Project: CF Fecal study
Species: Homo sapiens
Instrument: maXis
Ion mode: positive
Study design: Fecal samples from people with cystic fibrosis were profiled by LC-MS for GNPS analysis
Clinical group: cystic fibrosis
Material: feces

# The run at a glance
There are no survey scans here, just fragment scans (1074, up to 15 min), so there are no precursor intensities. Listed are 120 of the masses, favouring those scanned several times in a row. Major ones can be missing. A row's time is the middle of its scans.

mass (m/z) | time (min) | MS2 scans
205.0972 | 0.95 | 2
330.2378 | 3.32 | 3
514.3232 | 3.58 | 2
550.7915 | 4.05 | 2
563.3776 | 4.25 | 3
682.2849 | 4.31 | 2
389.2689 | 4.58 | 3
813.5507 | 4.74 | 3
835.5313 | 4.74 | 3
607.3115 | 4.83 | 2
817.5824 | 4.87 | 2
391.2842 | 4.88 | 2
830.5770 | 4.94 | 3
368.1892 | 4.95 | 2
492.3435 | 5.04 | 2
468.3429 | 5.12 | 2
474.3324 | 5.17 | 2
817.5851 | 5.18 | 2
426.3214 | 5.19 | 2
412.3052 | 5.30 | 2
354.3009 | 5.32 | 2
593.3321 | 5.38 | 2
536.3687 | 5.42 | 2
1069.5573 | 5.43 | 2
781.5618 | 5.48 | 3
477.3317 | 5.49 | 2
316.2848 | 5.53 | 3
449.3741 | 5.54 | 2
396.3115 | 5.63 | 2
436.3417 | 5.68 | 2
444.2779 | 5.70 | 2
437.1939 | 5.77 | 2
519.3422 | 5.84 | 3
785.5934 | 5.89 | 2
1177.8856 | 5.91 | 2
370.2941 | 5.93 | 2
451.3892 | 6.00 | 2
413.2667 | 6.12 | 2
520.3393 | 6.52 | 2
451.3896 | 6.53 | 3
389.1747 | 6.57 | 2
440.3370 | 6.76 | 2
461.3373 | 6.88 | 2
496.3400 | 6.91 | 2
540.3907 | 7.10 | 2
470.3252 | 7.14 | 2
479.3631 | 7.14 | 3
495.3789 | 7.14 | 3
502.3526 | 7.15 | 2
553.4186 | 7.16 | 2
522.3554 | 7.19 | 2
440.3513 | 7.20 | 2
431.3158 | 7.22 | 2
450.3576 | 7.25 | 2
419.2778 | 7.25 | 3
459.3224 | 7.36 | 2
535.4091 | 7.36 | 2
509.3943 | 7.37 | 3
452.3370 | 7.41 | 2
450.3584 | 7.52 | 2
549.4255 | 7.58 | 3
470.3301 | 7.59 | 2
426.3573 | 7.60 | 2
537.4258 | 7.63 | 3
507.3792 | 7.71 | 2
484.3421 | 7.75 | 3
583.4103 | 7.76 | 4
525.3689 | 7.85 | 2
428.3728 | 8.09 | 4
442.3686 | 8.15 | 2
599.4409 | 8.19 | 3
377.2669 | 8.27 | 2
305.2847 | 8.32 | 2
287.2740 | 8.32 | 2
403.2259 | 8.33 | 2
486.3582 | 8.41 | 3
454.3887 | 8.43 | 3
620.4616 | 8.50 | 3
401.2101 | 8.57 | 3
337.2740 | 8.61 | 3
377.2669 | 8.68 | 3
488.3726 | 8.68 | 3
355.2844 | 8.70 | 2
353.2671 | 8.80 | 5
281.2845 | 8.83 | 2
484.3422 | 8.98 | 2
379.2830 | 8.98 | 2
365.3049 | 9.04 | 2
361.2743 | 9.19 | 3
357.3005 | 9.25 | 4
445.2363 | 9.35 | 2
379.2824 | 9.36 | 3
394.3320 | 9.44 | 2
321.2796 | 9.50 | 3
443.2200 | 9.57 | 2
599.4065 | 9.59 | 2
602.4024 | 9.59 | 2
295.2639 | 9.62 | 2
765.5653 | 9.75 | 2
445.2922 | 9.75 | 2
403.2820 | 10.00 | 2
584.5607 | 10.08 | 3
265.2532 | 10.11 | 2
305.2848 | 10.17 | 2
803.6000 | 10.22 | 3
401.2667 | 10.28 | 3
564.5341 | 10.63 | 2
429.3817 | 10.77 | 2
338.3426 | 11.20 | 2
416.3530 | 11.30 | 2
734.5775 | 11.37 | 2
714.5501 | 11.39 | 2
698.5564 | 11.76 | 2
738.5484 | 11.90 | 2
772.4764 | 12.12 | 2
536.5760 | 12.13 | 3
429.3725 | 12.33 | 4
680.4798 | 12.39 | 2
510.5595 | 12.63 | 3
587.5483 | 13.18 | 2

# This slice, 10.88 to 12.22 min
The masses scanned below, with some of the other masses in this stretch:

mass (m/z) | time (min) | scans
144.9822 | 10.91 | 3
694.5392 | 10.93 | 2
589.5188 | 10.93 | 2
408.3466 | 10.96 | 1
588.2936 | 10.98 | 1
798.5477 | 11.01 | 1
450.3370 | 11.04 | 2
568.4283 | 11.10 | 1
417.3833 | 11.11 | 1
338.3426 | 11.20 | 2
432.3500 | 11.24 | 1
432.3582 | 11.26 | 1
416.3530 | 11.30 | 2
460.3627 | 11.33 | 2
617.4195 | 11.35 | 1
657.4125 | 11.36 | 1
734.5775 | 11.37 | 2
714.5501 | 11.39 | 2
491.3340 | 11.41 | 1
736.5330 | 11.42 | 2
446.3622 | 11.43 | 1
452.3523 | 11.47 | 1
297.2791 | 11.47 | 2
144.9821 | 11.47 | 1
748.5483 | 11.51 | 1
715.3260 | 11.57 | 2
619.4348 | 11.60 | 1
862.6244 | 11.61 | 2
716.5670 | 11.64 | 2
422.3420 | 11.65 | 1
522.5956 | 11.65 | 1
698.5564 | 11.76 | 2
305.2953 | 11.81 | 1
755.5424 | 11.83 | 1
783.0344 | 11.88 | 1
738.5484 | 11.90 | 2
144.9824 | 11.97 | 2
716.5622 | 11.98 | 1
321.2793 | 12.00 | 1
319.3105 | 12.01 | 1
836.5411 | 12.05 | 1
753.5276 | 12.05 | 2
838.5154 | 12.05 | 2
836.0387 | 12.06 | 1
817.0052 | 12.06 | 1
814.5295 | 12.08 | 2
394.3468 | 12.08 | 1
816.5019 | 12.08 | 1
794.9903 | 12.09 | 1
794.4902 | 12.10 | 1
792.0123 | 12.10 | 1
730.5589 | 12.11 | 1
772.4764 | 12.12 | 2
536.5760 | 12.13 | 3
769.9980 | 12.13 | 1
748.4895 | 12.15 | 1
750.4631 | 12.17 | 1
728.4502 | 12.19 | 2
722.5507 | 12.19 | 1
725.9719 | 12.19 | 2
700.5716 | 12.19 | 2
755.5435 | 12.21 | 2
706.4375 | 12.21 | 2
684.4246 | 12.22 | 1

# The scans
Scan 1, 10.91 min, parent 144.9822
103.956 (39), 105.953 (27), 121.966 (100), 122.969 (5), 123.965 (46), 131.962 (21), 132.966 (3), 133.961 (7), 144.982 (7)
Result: Reads as inorganic or metal-containing ion. Estimated probability 0.80.

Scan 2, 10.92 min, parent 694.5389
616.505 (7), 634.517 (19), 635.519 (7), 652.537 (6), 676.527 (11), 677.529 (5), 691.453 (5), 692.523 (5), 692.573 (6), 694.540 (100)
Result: Reads as inorganic or metal-containing ion. Estimated probability 0.65.

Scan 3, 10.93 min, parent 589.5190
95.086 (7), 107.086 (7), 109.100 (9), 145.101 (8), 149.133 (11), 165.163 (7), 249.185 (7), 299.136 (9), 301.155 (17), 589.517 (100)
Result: Ion formula probably C38H69O4+. Estimated probability 0.64.
Fragment ions:
589.517 C38H69O4+ (precursor)
249.185 C16H25O2+
165.163 C12H21+
149.133 C11H17+
145.101 C11H13+
109.100 C8H13+
107.086 C8H11+
95.086 C7H11+

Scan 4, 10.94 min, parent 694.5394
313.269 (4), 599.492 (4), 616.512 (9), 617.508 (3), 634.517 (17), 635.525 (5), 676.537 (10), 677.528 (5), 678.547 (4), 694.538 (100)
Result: Reads as inorganic or metal-containing ion. Estimated probability 0.65.

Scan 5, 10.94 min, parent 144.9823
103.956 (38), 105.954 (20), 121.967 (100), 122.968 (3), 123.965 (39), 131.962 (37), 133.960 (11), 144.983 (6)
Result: Reads as inorganic or metal-containing ion. Estimated probability 0.80.

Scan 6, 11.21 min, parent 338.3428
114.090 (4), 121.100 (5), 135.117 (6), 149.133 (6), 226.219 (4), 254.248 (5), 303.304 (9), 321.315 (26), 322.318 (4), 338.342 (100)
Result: C22H44NO+; most likely C22H43NO as [M+H]+. No structure assigned. Estimated probability 0.95.
Fragment ions:
338.342 C22H44NO+ (precursor)
321.315 C22H41O+ (NH3 lost)
303.304 C22H39+ (H2O + NH3 lost)
254.248 C16H32NO+ (C6H12 lost)
135.117 C10H15+

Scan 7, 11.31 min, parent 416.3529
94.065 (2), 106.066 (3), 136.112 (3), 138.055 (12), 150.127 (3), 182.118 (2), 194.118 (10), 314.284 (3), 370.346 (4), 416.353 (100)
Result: C27H46NO2+; most likely C27H45NO2 as [M+H]+. No structure assigned. Estimated probability 0.75.
Fragment ions:
416.353 C27H46NO2+ (precursor)
370.346 C26H44N+ (CH2O2 lost)
314.284 C22H36N+
194.118 C11H16NO2+
182.118 C10H16NO2+
150.127 C10H16N+
138.055 C7H8NO2+
136.112 C9H14N+
106.066 C7H8N+
94.065 C6H8N+

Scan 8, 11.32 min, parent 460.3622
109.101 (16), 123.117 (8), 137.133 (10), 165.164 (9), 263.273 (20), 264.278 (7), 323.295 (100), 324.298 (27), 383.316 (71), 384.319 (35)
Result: C25H50NO6+; most likely C25H46O6 as [M+NH4]+. No structure assigned. Estimated probability 0.98.
Fragment ions:
383.316 C23H43O4+ (C2H7NO2 lost)
323.295 C21H39O2+
263.273 C19H35+
165.164 C12H21+
123.117 C9H15+
109.101 C8H13+

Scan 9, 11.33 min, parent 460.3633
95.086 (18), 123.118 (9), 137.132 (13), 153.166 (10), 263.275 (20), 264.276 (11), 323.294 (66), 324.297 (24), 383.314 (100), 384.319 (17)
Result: C25H50NO6+; most likely C25H46O6 as [M+NH4]+. No structure assigned. Estimated probability 0.98.
Fragment ions:
383.314 C23H43O4+ (C2H7NO2 lost)
323.294 C21H39O2+
137.132 C10H17+
95.086 C7H11+

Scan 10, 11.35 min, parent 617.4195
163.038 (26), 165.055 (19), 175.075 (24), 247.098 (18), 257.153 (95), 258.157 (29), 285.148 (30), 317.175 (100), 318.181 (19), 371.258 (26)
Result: Formula: undetermined. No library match.

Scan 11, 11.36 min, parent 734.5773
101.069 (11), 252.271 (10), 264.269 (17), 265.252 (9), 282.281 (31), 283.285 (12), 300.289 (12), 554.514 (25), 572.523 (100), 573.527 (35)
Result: C40H80NO10+; most likely C40H79NO10 as [M+H]+. No structure assigned. Estimated probability 0.98.
Fragment ions:
572.523 C34H70NO5+
554.514 C34H68NO4+
300.289 C18H38NO2+
265.252 C18H33O+
264.269 C18H34N+

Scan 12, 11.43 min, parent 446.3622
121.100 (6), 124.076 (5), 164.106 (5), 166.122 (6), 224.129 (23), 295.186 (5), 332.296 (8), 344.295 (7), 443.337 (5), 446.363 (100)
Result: Ion formula probably C28H48NO3+.

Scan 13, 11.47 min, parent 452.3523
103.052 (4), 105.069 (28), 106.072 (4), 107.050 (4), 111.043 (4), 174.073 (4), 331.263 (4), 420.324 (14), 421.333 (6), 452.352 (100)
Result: Ion formula probably C30H46NO2+. Estimated probability 0.54.
Fragment ions:
452.352 C30H46NO2+ (precursor)
421.333 C29H43NO+•
420.324 C29H42NO+ (CH4O lost)
331.263 C22H35O2+
107.050 C7H7O+
105.069 C8H9+

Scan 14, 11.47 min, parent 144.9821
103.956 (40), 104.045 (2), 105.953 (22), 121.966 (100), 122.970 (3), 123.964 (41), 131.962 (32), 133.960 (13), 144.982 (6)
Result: Reads as inorganic or metal-containing ion. Estimated probability 0.80.

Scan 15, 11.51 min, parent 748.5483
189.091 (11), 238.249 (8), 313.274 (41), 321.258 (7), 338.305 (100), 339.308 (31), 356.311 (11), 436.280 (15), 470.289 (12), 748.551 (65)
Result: Probably PS O-34:1, C40H78NO9P, as [M+H]+. Estimated probability 0.76.
Fragment ions:
748.551 C40H79NO9P+ (precursor)
470.289 C21H45NO8P+
436.280 C21H43NO6P+
338.305 C21H40NO2+
321.258 C24H33+
313.274 C19H37O3+
189.091 C12H13O2+

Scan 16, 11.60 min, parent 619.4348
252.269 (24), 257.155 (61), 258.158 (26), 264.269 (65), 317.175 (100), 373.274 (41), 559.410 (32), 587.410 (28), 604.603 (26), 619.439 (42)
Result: Precursor loses CH4O to 587.410. Formula: undetermined. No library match.

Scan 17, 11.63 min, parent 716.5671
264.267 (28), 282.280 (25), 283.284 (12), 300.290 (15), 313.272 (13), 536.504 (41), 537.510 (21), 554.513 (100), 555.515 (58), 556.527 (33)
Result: Lipid HexCer 34:0;O4 (C40H79NO10, [M+H-H2O]+); chains and positions are not fixed. Estimated probability 0.93.
Fragment ions:
556.527 C34H70NO4+
555.515 C38H67O2+
554.513 C34H68NO4+
536.504 C34H66NO3+
300.290 C18H38NO2+
282.280 C18H36NO+

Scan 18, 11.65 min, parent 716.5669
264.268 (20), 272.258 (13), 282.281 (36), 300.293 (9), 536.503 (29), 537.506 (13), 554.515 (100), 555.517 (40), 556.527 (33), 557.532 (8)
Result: Probably HexCer 34:1;O3, C40H77NO9, as [M+H]+. This scan alone may not settle the call. Estimated probability 0.71.
Fragment ions:
554.515 C34H68NO4+
536.503 C34H66NO3+
272.258 C16H34NO2+
264.268 C18H34N+

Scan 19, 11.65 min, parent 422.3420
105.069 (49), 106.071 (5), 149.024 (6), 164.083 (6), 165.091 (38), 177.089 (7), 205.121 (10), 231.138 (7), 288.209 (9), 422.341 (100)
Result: By mass alone: 105.069 C8H9+. Formula: undetermined. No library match.

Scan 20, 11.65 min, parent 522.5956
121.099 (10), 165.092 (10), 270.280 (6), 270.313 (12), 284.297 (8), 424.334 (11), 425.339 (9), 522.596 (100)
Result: Composition C36H76N+; not identified further. This scan alone may not settle the call.

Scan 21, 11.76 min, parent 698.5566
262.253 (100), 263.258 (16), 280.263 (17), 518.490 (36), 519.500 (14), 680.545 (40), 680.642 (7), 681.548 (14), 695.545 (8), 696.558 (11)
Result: C40H76NO8+; most likely C40H75NO8 as [M+H]+. No structure assigned. Estimated probability 0.96. Class: Sphingolipids.
Fragment ions:
680.545 C40H74NO7+ (H2O lost)
280.263 C18H34NO+
262.253 C18H32N+

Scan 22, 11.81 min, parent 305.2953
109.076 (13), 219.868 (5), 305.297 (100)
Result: Ion formula probably C20H37N2+. This scan alone may not settle the call. Estimated probability 0.86.
Fragment ions:
305.297 C20H37N2+ (precursor)
109.076 C6H9N2+
Ranked candidates for C20H36N2 [M+H]+:
4-N-tetradecylbenzene-1,4-diamine, CCCCCCCCCCCCCCNc1ccc(N)cc1 (0.34)
none of these (0.66)

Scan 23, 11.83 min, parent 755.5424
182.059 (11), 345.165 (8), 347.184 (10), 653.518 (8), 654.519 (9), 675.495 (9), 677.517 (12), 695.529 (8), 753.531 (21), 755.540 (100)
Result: Ion formula probably C44H76NaO8+.

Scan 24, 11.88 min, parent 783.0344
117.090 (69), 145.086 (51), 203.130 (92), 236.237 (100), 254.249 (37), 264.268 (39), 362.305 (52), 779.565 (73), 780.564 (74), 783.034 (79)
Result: By mass alone: 145.086 C7H13O3+. Formula: undetermined. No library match.

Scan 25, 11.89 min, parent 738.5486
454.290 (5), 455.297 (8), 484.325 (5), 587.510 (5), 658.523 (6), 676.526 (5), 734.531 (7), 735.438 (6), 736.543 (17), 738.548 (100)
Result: Ion formula probably C40H77NNaO9+. This scan alone may not settle the call.

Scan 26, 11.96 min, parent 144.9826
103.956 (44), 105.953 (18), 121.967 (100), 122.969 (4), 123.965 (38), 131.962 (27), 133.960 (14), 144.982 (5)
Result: Reads as inorganic or metal-containing ion. Estimated probability 0.80.

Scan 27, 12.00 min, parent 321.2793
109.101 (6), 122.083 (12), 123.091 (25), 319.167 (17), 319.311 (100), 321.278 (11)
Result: By mass alone: 109.101 C8H13+. Formula: undetermined. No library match.

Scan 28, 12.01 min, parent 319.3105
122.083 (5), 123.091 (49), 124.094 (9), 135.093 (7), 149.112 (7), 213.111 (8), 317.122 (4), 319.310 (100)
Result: Tentatively N,N-dimethyl-1-tetradecylpyridin-1-ium-4-amine, CCCCCCCCCCCCCC[n+]1ccc(N(C)C)cc1 or a related isomer (C21H39N2, [M]+). This scan alone may not settle the call. Estimated probability 0.68.
Fragment ions:
319.310 C21H39N2+ (precursor)
135.093 C8H11N2+
123.091 C7H11N2+
122.083 C7H10N2+•

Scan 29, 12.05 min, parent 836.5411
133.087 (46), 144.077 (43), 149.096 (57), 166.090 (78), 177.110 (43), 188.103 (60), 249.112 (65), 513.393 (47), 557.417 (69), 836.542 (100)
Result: By mass alone: 149.096 C10H13O+, 144.077 C5H10N3O2+. Formula: undetermined. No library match.

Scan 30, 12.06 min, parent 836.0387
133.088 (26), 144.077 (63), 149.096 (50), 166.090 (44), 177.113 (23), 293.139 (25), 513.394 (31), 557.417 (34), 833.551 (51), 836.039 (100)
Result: By mass alone: 149.096 C10H13O+, 144.077 C5H10N3O2+. Formula: undetermined. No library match.

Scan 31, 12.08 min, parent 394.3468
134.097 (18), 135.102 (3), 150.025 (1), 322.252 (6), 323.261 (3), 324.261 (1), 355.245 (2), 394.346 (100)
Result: [M+H]+ of C28H43N, probably DODPA, CC(C)(C)CC(C)(C)c1ccc(Nc2ccc(C(C)(C)CC(C)(C)C)cc2)cc1. Estimated probability 0.71.
Fragment ions:
394.346 C28H44N+ (precursor)
323.261 C23H33N+•
322.252 C23H32N+ (*C(C)(C)c1ccc(Nc2ccc(C(C)(C)CC(C)(C)C)cc2)cc1)
134.097 C9H12N+
Ranked candidates for C28H43N [M+H]+:
DODPA, CC(C)(C)CC(C)(C)c1ccc(Nc2ccc(C(C)(C)CC(C)(C)C)cc2)cc1 (0.71)
CCCCCC(C)(C)c1ccc(Nc2ccc(C(C)(C)CCCCC)cc2)cc1 (0.12)
CCC(C)(C)C(C)(C)c1ccc(Nc2ccc(C(C)(C)C(C)(C)CC)cc2)cc1 (0.04)
none of these (0.13)

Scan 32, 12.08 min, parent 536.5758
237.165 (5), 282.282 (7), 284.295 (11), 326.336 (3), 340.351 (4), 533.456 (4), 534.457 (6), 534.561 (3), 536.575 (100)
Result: Ion formula probably C36H74NO+.

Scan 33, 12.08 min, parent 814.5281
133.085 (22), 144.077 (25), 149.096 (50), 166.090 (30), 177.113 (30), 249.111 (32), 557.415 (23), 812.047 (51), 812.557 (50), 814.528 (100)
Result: By mass alone: 144.077 C5H10N3O2+. Formula: undetermined. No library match.

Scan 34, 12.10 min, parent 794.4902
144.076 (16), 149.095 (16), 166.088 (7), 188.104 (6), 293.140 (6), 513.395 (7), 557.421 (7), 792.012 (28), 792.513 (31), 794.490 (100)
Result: By mass alone: 144.076 C5H10N3O2+. Formula: undetermined. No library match.

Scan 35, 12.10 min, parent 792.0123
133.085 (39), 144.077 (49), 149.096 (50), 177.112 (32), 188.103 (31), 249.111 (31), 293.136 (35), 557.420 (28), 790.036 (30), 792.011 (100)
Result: By mass alone: 149.096 C10H13O+. Formula: undetermined. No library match.

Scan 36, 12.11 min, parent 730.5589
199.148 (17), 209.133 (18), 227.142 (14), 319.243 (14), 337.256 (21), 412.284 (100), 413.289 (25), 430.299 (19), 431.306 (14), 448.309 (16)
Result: C44H76NO7+; most likely C44H75NO7 as [M+H]+. No structure assigned. This scan alone may not settle the call. Estimated probability 0.74.
Fragment ions:
412.284 C26H38NO3+
319.243 C24H31+
227.142 C16H19O+
209.133 C16H17+
199.148 C15H19+
Ranked candidates for C44H75NO7 [M+H]+:
CCCCCCCCC=CCCCCCCCC(=O)OC1CCC2(C)C(C1)CC(O)C1C2CC(O)C2(C)C(C(C)CCC(=O)NCC(=O)O)CCC12 (in silico) (0.13)
CCCCCCCCC=CCCCCCCCC(=O)OC1CC2C(C(O)CC3CC(O)CCC32C)C2CCC(C(C)CCC(=O)NCC(=O)O)C12C (in silico) (0.03)
none of these (0.84)

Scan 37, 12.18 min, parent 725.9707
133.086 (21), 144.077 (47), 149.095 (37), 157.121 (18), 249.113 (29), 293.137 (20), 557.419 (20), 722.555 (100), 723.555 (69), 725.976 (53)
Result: By mass alone: 144.077 C5H10N3O2+, 133.086 C6H13O3+. Formula: undetermined. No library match.

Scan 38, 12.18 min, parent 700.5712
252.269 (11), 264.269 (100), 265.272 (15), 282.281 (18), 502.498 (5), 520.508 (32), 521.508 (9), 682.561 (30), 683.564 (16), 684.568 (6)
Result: Level 3: HexCer 18:1;O2/16:0 | C40H77NO8 | [M+H]+.
Fragment ions:
682.561 C40H76NO7+ (H2O lost)
521.508 C38H65+
520.508 C34H66NO2+
502.498 C34H64NO+
264.269 C18H34N+
252.269 C17H34N+

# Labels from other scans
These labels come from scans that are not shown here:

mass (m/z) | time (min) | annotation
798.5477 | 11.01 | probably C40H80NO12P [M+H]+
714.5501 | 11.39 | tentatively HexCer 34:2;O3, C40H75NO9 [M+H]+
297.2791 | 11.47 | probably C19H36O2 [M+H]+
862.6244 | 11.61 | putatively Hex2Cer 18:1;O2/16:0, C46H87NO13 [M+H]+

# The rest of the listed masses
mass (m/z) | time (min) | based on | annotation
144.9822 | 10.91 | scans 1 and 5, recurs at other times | probably an inorganic or metal-containing ion (perhaps background, or a peak's tail)
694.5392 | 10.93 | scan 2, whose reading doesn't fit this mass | not assigned
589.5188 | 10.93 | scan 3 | tentatively C38H69O4+
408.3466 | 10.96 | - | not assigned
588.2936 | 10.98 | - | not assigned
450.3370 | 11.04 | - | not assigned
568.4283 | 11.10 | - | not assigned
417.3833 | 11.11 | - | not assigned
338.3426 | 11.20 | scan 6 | probably C22H43NO [M+H]+
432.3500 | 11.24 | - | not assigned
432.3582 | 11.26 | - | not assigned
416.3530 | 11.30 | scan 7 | probably C27H45NO2 [M+H]+
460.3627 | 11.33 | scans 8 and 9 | probably C25H46O6 [M+NH4]+
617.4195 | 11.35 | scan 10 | not assigned
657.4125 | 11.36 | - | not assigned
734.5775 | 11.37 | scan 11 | probably C40H79NO10 [M+H]+
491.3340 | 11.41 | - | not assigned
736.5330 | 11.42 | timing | probably [M+Na]+ of the molecule that gives 714.5501 (tentatively HexCer 34:2;O3)
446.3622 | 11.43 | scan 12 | tentatively C28H48NO3+
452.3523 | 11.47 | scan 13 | tentatively C30H46NO2+
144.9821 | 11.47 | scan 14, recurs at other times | probably an inorganic or metal-containing ion (perhaps background, or a peak's tail)
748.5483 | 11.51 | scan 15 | likely PS O-34:1, C40H78NO9P [M+H]+
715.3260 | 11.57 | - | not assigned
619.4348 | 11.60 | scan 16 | not assigned
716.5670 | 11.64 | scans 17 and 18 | HexCer 34:0;O4, C40H79NO10 [M+H-H2O]+
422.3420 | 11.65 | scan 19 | not assigned
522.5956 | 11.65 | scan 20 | probably C36H76N+
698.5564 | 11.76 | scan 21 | probably C40H75NO8 [M+H]+
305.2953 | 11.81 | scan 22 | tentatively C20H37N2+
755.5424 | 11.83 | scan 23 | tentatively C44H76NaO8+
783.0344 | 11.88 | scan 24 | not assigned
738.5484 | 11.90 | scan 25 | tentatively C40H77NNaO9+
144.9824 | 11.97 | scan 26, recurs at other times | probably an inorganic or metal-containing ion (perhaps background, or a peak's tail)
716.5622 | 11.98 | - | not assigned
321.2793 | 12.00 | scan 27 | not assigned
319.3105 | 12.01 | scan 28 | tentatively N,N-dimethyl-1-tetradecylpyridin-1-ium-4-amine or an isomer, C21H39N2 [M]+, usually a lab contaminant
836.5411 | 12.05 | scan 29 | not assigned
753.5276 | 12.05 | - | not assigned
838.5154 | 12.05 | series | probably a PEG-type polymer or detergent, in a series with steps of C2H4O
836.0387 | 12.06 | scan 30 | not assigned
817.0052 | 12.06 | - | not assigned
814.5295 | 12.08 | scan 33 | not assigned
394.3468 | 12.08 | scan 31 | likely DODPA, C28H43N [M+H]+, usually a lab contaminant
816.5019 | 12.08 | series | probably a PEG-type polymer or detergent, in a series with steps of C2H4O
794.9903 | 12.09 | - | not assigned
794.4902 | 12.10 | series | probably a PEG-type polymer or detergent, in a series with steps of C2H4O
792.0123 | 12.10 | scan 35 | not assigned
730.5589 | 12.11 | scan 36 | probably C44H75NO7 [M+H]+
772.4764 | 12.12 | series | probably a PEG-type polymer or detergent, in a series with steps of C2H4O
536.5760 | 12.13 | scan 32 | tentatively C36H74NO+
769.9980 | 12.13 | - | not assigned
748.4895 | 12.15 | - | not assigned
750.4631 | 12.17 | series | probably a PEG-type polymer or detergent, in a series with steps of C2H4O
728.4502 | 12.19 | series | probably a PEG-type polymer or detergent, in a series with steps of C2H4O
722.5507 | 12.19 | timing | probably [M+Na]+ of the molecule that gives 700.5716 (HexCer 18:1;O2/16:0)
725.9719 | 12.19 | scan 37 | not assigned
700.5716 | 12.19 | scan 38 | HexCer 18:1;O2/16:0, C40H77NO8 [M+H]+
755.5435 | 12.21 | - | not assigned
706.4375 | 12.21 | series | probably a PEG-type polymer or detergent, in a series with steps of C2H4O
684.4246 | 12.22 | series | probably a PEG-type polymer or detergent, in a series with steps of C2H4O

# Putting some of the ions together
- At 11.39 min, 2 masses probably come from one molecule, tentatively HexCer 34:2;O3 (C40H75NO9): 714.5501 [M+H]+ and 736.5330 [M+Na]+.
- At 12.19 min, 2 masses probably come from one molecule, HexCer 18:1;O2/16:0 (C40H77NO8): 700.5716 [M+H]+ and 722.5507 [M+Na]+.